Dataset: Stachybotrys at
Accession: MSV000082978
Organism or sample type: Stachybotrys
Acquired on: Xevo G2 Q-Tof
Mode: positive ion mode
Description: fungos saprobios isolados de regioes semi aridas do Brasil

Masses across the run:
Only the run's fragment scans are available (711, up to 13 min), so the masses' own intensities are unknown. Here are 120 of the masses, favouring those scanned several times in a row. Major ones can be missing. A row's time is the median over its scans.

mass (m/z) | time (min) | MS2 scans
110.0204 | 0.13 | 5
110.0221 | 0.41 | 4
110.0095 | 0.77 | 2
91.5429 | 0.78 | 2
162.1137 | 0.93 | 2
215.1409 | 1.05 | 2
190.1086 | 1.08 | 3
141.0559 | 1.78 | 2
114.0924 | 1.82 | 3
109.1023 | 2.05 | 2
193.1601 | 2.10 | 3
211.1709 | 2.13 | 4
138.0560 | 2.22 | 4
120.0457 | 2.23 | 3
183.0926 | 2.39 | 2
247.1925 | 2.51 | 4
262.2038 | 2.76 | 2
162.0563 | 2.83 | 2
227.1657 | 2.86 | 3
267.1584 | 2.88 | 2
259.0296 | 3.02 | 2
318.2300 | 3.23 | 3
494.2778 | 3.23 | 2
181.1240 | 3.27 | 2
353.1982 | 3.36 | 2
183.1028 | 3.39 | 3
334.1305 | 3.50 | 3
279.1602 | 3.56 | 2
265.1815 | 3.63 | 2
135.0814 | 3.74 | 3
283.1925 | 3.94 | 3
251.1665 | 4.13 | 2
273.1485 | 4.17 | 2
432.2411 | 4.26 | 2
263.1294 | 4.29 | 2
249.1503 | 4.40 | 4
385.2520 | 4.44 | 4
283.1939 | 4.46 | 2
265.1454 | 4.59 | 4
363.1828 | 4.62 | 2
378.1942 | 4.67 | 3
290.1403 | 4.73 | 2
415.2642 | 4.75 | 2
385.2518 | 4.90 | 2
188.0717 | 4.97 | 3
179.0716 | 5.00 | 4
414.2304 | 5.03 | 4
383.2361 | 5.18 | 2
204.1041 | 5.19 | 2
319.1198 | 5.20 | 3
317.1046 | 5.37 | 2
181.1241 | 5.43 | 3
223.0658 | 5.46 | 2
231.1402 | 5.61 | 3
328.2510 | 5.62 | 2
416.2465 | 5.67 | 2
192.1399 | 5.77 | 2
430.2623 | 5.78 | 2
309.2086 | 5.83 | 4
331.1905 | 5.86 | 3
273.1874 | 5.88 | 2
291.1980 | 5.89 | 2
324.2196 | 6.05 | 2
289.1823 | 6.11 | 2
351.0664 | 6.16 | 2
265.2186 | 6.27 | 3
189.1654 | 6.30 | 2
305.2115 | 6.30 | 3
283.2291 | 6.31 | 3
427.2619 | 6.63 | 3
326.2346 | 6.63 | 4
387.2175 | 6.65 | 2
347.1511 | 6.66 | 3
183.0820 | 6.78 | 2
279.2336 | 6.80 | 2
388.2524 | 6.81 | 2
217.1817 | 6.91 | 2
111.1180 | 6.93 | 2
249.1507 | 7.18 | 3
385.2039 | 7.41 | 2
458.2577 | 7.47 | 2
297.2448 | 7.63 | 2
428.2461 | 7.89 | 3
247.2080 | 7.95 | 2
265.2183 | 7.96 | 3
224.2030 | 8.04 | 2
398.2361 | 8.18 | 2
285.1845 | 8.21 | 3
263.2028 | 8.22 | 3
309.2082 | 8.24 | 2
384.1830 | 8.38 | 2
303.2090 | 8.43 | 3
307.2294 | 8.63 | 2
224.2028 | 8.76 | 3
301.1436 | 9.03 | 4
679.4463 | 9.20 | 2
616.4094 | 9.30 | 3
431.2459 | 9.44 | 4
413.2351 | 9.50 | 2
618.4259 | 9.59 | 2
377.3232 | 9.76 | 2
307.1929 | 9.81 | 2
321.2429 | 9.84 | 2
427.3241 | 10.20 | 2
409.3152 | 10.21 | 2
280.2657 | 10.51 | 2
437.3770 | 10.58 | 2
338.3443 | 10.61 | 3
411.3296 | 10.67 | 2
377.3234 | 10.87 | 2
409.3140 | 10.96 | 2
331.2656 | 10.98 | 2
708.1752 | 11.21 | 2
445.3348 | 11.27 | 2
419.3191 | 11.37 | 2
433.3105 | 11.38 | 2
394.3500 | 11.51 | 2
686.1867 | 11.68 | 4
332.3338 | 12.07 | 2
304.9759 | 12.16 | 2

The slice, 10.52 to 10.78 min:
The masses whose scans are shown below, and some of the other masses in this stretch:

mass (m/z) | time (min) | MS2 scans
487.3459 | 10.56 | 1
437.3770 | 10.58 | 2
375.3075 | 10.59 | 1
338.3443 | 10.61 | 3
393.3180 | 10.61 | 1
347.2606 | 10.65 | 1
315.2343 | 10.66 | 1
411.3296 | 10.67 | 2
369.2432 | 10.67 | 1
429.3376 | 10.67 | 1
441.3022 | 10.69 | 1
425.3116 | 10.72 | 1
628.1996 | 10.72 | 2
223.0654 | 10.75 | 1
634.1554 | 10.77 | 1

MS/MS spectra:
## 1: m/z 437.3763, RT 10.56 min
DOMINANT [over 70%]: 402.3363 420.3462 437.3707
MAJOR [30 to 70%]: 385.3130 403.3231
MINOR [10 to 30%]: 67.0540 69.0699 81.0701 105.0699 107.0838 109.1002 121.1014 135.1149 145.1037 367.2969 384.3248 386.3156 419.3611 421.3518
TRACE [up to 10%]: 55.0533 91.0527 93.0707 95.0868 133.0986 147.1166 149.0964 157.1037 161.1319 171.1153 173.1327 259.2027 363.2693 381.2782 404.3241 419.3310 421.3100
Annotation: Ion formula probably C26H49N2O3+. This scan alone may not settle the call. (p = 0.85).
Fragment ions: 55.0533 C4H7+; 67.0540 C5H7+; 69.0699 C5H9+; 81.0701 C6H9+; 93.0707 C7H9+; 105.0699 C8H9+; 109.1002 C8H13+; 121.1014 C9H13+; 147.1166 C11H15+; 149.0964 C10H13O+; 161.1319 C12H17+; 171.1153 C13H15+; 173.1327 C13H17+; 259.2027 C13H27N2O3+ (C13H22 lost); 367.2969 C21H39N2O3+ (C5H10 lost); 384.3248 C26H42NO+ (2 H2O + NH3 lost); 402.3363 C26H44NO2+ (H2O + NH3 lost); 419.3611 C26H47N2O2+ (H2O lost); 420.3462 C26H46NO3+ (NH3 lost); 437.3707 precursor

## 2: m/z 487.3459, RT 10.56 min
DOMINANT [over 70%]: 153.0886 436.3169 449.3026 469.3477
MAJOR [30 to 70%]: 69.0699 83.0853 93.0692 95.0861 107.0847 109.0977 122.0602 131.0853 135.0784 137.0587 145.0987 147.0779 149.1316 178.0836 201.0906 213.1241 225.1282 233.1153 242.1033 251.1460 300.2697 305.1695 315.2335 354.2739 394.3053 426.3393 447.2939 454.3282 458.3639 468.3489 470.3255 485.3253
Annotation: Ion formula probably C30H47O5+.

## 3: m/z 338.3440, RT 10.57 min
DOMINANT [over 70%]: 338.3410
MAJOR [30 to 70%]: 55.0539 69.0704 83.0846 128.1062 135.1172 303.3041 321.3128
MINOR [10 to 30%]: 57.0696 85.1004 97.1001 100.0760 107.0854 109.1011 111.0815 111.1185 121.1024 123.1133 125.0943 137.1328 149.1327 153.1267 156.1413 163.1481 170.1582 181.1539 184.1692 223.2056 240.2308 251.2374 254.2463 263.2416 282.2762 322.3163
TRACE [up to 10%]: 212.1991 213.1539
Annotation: C22H43NO, [M+H]+: FA 22:1 amide or an isomer (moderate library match). The chain is known only by its carbons and double bonds. Belongs to fatty acid amide.
Fragment ions: 55.0539 C4H7+; 57.0696 C4H9+; 69.0704 C5H9+; 83.0846 C6H11+; 85.1004 C6H13+; 97.1001 C7H13+; 100.0760 C5H10NO+; 107.0854 C8H11+; 109.1011 C8H13+; 128.1062 C7H14NO+; 135.1172 C10H15+; 137.1328 C10H17+; 149.1327 C11H17+; 163.1481 C12H19+; 184.1692 C11H22NO+ (C11H22 lost); 212.1991 C13H26NO+ (C9H18 lost); 240.2308 C15H30NO+ (C7H14 lost); 254.2463 C16H32NO+ (C6H12 lost); 303.3041 C22H39+ (H2O + NH3 lost); 321.3128 C22H41O+ (NH3 lost); 338.3410 precursor

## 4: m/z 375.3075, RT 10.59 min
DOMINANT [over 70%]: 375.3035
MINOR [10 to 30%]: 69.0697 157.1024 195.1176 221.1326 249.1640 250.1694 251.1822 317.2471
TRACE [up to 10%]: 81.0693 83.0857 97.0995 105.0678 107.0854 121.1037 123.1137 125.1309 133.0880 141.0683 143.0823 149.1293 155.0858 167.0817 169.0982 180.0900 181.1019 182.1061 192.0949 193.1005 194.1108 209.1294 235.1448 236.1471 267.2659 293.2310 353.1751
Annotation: The ion is C28H39+. This scan alone may not settle the call.

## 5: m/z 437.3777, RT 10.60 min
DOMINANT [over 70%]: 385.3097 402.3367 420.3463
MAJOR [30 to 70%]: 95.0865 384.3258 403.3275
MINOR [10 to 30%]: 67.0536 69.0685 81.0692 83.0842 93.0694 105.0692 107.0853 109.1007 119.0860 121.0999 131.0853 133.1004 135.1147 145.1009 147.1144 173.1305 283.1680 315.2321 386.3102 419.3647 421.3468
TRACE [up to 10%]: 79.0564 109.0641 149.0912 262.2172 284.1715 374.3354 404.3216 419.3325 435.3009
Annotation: Ion formula probably C26H49N2O3+. (p = 0.68).
Fragment ions: 67.0536 C5H7+; 81.0692 C6H9+; 83.0842 C6H11+; 93.0694 C7H9+; 105.0692 C8H9+; 107.0853 C8H11+; 109.0641 C7H9O+; 109.1007 C8H13+; 119.0860 C9H11+; 121.0999 C9H13+; 131.0853 C10H11+; 133.1004 C10H13+; 145.1009 C11H13+; 149.0912 C5H13N2O3+; 262.2172 C17H28NO+ (C9H21NO2 lost); 384.3258 C26H42NO+ (2 H2O + NH3 lost); 402.3367 C26H44NO2+ (H2O + NH3 lost); 419.3647 C26H47N2O2+ (H2O lost); 420.3463 C26H46NO3+ (NH3 lost)

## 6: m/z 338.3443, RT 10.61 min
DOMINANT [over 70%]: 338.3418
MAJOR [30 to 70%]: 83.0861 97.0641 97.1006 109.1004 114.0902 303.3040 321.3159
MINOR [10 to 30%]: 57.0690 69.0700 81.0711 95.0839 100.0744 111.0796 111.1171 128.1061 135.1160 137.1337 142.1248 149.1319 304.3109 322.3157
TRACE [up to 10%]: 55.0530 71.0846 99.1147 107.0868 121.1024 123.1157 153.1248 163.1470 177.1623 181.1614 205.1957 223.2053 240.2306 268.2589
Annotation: A weak lead: FA 22:1 amide, C22H43NO, [M+H]+. (p = 0.54).
Fragment ions: 55.0530 C4H7+; 57.0690 C4H9+; 69.0700 C5H9+; 71.0846 C5H11+; 83.0861 C6H11+; 97.0641 C6H9O+; 97.1006 C7H13+; 100.0744 C5H10NO+; 109.1004 C8H13+; 111.0796 C7H11O+; 111.1171 C8H15+; 114.0902 C6H12NO+; 123.1157 C9H15+; 128.1061 C7H14NO+; 135.1160 C10H15+; 149.1319 C11H17+; 163.1470 C12H19+; 177.1623 C13H21+; 223.2053 C15H27O+ (C7H17N lost); 240.2306 C15H30NO+ (C7H14 lost); 303.3040 C22H39+ (H2O + NH3 lost); 321.3159 C22H41O+ (NH3 lost); 338.3418 precursor

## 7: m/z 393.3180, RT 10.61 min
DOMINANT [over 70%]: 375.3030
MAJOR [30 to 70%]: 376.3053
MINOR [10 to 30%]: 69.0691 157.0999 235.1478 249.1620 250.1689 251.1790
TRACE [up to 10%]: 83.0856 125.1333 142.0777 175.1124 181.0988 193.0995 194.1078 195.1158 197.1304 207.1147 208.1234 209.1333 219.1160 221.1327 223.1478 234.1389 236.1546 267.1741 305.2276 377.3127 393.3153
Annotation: C28H41O+; most likely C28H40O as [M+H]+. No structure assigned. (p = 0.76).
Fragment ions: 69.0691 C5H9+; 83.0856 C6H11+; 125.1333 C9H17+; 157.0999 C12H13+; 175.1124 C12H15O+; 193.0995 C15H13+; 195.1158 C15H15+ (C13H26O lost); 209.1333 C16H17+ (C12H24O lost); 221.1327 C17H17+ (C11H24O lost); 223.1478 C17H19+ (C11H22O lost); 235.1478 C18H19+ (C10H22O lost); 249.1620 C19H21+ (C9H20O lost); 251.1790 C19H23+ (C9H18O lost); 267.1741 C19H23O+ (C9H18 lost); 305.2276 C23H29+ (C5H12O lost); 375.3030 C28H39+ (H2O lost); 393.3153 precursor

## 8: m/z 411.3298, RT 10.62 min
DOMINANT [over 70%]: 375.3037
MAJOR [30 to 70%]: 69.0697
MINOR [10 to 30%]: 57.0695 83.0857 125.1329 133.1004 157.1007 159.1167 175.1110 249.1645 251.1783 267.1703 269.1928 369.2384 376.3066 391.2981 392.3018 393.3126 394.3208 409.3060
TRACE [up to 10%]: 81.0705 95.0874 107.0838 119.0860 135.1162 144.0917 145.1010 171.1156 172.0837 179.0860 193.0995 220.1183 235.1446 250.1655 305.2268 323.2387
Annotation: The ion is C28H43O2+. (p = 0.94).
Fragment ions: 57.0695 C4H9+; 69.0697 C5H9+; 81.0705 C6H9+; 83.0857 C6H11+; 119.0860 C9H11+; 125.1329 C9H17+; 133.1004 C10H13+; 135.1162 C10H15+; 145.1010 C11H13+; 157.1007 C12H13+; 159.1167 C12H15+; 171.1156 C13H15+; 175.1110 C12H15O+; 179.0860 C14H11+; 193.0995 C15H13+; 251.1783 C19H23+ (C9H20O2 lost); 375.3037 C28H39+ (2 H2O lost); 393.3126 C28H41O+ (H2O lost); 394.3208 C28H42O+•

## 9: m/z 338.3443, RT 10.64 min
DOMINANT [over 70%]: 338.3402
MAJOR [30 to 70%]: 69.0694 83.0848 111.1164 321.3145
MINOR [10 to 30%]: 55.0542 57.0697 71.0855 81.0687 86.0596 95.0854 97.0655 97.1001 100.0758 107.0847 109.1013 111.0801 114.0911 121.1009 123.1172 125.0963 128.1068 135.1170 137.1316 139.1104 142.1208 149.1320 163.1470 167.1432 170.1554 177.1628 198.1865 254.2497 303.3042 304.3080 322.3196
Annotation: [M+H]+ of FA 22:1 amide, C22H43NO; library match, given at the level the spectrum supports. (fatty acid amide).
Fragment ions: 55.0542 C4H7+; 57.0697 C4H9+; 69.0694 C5H9+; 71.0855 C5H11+; 81.0687 C6H9+; 83.0848 C6H11+; 86.0596 C4H8NO+; 95.0854 C7H11+; 97.0655 C6H9O+; 97.1001 C7H13+; 100.0758 C5H10NO+; 107.0847 C8H11+; 109.1013 C8H13+; 111.0801 C7H11O+; 111.1164 C8H15+; 114.0911 C6H12NO+; 121.1009 C9H13+; 123.1172 C9H15+; 125.0963 C8H13O+; 128.1068 C7H14NO+; 135.1170 C10H15+; 137.1316 C10H17+; 139.1104 C9H15O+ (C13H29N lost); 149.1320 C11H17+; 163.1470 C12H19+; 167.1432 C11H19O+ (C11H25N lost); 177.1628 C13H21+; 303.3042 C22H39+ (H2O + NH3 lost); 321.3145 C22H41O+ (NH3 lost); 338.3402 precursor

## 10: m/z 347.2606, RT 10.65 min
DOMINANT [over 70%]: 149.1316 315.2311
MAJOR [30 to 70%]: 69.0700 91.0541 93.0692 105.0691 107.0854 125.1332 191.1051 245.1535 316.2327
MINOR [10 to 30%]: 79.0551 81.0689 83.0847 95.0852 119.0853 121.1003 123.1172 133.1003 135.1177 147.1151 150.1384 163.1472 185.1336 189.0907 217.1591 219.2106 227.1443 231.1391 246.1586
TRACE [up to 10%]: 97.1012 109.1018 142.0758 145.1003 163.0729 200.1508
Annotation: [M+H]+ of C22H34O3; a weak lead is Volemolide, COC12CCC3(C)C(CCC3C(C)C=CC(C)C(C)C)C1=CC(=O)O2 or something close to it. (p = 0.50).
Fragment ions: 69.0700 C5H9+; 79.0551 C6H7+; 81.0689 C6H9+; 83.0847 C6H11+; 91.0541 C7H7+; 93.0692 C7H9+; 95.0852 C7H11+; 97.1012 C7H13+; 105.0691 C8H9+; 107.0854 C8H11+; 109.1018 C8H13+; 119.0853 C9H11+; 121.1003 C9H13+; 123.1172 C9H15+; 125.1332 C9H17+; 133.1003 C10H13+; 135.1177 C10H15+; 145.1003 C11H13+; 149.1316 C11H17+ (C11H18O3 lost); 163.1472 C12H19+ (C10H16O3 lost); 189.0907 C12H13O2+ (C10H22O lost); 191.1051 C12H15O2+ (C10H20O lost); 217.1591 C15H21O+ (C7H14O2 lost); 219.2106 C16H27+ (C6H8O3 lost); 231.1391 C15H19O2+ (C7H16O lost); 245.1535 C16H21O2+ (C6H14O lost); 315.2311 C21H31O2+ (CH4O lost)
Possible structures for C22H34O3 [M+H]+ (probability): Volemolide, COC12CCC3(C)C(CCC3C(C)C=CC(C)C(C)C)C1=CC(=O)O2: 0.43; COC(=O)C1=CC(=O)CCC2(C)C1CCC2C(C)C=CC(C)C(C)C: 0.06; Demethylincisterol A5, CC(=CC(C)C1CCC2C3=CC(=O)OC3(O)CCC21C)C(C)C(C)C: 0.04; something else: 0.47

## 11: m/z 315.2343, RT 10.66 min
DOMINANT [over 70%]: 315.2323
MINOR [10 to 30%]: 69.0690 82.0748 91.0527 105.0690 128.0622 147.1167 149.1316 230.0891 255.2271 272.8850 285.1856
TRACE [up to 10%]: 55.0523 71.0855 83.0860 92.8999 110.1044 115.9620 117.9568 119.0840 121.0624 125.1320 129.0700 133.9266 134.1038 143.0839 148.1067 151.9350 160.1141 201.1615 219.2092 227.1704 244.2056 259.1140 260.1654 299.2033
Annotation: Ion formula probably C21H31O2+.

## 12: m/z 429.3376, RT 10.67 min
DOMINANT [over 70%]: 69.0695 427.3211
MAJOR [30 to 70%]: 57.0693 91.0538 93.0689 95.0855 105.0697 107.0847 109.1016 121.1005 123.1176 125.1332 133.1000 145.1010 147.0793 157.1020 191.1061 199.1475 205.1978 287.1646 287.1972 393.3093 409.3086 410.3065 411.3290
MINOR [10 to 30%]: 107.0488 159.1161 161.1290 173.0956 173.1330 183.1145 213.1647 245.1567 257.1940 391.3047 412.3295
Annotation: Ion formula probably C28H45O3+. (p = 0.58).
Fragment ions: 57.0693 C4H9+; 69.0695 C5H9+; 91.0538 C7H7+; 93.0689 C7H9+; 95.0855 C7H11+; 105.0697 C8H9+; 107.0488 C7H7O+; 107.0847 C8H11+; 109.1016 C8H13+; 121.1005 C9H13+; 123.1176 C9H15+; 125.1332 C9H17+; 133.1000 C10H13+; 145.1010 C11H13+; 147.0793 C10H11O+; 157.1020 C12H13+; 159.1161 C12H15+; 173.0956 C12H13O+; 173.1330 C13H17+; 191.1061 C12H15O2+; 199.1475 C15H19+; 213.1647 C16H21+; 287.1646 C18H23O3+ (C10H22 lost)

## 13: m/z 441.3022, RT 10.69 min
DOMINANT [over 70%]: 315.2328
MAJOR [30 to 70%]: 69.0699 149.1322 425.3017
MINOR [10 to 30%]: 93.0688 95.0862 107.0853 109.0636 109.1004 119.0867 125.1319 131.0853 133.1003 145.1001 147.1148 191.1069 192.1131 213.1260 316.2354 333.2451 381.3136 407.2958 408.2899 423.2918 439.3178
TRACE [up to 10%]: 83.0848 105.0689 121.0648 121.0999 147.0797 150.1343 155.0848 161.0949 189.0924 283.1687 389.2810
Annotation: C28H41O4+; most likely C28H40O4 as [M+H]+. No structure assigned. This scan alone may not settle the call. (p = 0.77).
Fragment ions: 69.0699 C5H9+; 83.0848 C6H11+; 93.0688 C7H9+; 95.0862 C7H11+; 105.0689 C8H9+; 107.0853 C8H11+; 109.0636 C7H9O+; 109.1004 C8H13+; 121.0648 C8H9O+; 121.0999 C9H13+; 125.1319 C9H17+; 131.0853 C10H11+; 133.1003 C10H13+; 145.1001 C11H13+; 147.0797 C10H11O+; 149.1322 C11H17+; 155.0848 C12H11+; 161.0949 C11H13O+; 191.1069 C12H15O2+; 192.1131 C12H16O2+•; 213.1260 C15H17O+; 283.1687 C19H23O2+ (C9H18O2 lost); 315.2328 C21H31O2+ (C7H10O2 lost)
Possible structures for C28H40O4 [M+H]+ (probability): Jiangxienone, CC(C)C(C)C=CC(C)C1CCC2C(=CC(=O)OC3(C)CCC=CC3=O)C(=O)CCC21C: 0.12; something else: 0.88

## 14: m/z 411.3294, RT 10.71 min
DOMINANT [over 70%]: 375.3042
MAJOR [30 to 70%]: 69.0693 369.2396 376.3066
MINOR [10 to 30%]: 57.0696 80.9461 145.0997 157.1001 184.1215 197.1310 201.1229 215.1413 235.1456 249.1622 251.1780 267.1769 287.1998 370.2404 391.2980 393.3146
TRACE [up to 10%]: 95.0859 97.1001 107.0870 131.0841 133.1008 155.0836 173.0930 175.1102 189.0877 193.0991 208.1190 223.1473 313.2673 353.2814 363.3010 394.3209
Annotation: The ion is C28H43O2+. (p = 0.95).
Fragment ions: 57.0696 C4H9+; 69.0693 C5H9+; 95.0859 C7H11+; 97.1001 C7H13+; 131.0841 C10H11+; 133.1008 C10H13+; 157.1001 C12H13+; 175.1102 C12H15O+; 197.1310 C15H17+; 215.1413 C15H19O+ (C13H24O lost); 223.1473 C17H19+ (C11H24O2 lost); 251.1780 C19H23+ (C9H20O2 lost); 287.1998 C19H27O2+ (C9H16 lost); 353.2814 C25H37O+ (C3H6O lost); 375.3042 C28H39+ (2 H2O lost); 393.3146 C28H41O+ (H2O lost)

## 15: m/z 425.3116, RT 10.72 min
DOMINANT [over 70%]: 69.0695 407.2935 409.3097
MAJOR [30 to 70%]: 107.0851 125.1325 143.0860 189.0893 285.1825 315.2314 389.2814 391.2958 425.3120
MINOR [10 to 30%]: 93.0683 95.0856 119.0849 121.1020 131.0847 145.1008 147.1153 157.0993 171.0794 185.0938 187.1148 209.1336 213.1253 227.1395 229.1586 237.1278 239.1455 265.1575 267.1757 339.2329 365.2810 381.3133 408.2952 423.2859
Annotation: By mass alone: 145.1008 C11H13+, 143.0860 C11H11+, 131.0847 C10H11+, 125.1325 C9H17+, 121.1020 C9H13+, 119.0849 C9H11+, 107.0851 C8H11+, 95.0856 C7H11+, 69.0695 C5H9+. Ranked ion formulas (unconfirmed): C28H41O3+ 0.16.

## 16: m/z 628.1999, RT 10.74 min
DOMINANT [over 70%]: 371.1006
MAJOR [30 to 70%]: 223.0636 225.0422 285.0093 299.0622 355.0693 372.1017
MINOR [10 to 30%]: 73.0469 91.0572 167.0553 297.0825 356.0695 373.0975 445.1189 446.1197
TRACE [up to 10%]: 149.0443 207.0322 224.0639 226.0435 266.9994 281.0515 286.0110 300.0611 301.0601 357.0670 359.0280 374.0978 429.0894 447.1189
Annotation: Likely siloxane background ion. (p = 0.95)

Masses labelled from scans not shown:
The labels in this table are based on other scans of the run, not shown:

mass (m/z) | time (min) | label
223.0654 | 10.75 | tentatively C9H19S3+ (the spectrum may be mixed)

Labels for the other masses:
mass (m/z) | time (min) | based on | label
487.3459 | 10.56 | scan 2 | tentatively C30H47O5+
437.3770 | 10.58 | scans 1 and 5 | tentatively C26H49N2O3+
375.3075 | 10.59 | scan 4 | probably C28H39+
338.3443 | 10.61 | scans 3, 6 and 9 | putatively FA 22:1 amide, C22H43NO [M+H]+, usually a lab contaminant
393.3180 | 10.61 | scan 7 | probably C28H40O [M+H]+
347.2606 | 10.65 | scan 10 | tentatively Volemolide or an isomer, C22H34O3 [M+H]+
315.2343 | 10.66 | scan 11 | tentatively C21H31O2+
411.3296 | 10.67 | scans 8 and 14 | C28H43O2+
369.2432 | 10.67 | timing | probably [M+Na]+ of the molecule that gives 347.2606 (tentatively Volemolide or an isomer)
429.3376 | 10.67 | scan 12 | tentatively C28H45O3+
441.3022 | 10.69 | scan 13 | probably C28H40O4 [M+H]+
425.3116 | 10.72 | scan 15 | unlabelled
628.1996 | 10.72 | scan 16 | probably a siloxane background ion
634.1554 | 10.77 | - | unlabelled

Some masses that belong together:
- At 10.65 min, 2 masses probably come from one molecule, tentatively Volemolide or an isomer (C22H34O3): 347.2606 [M+H]+ and 369.2432 [M+Na]+.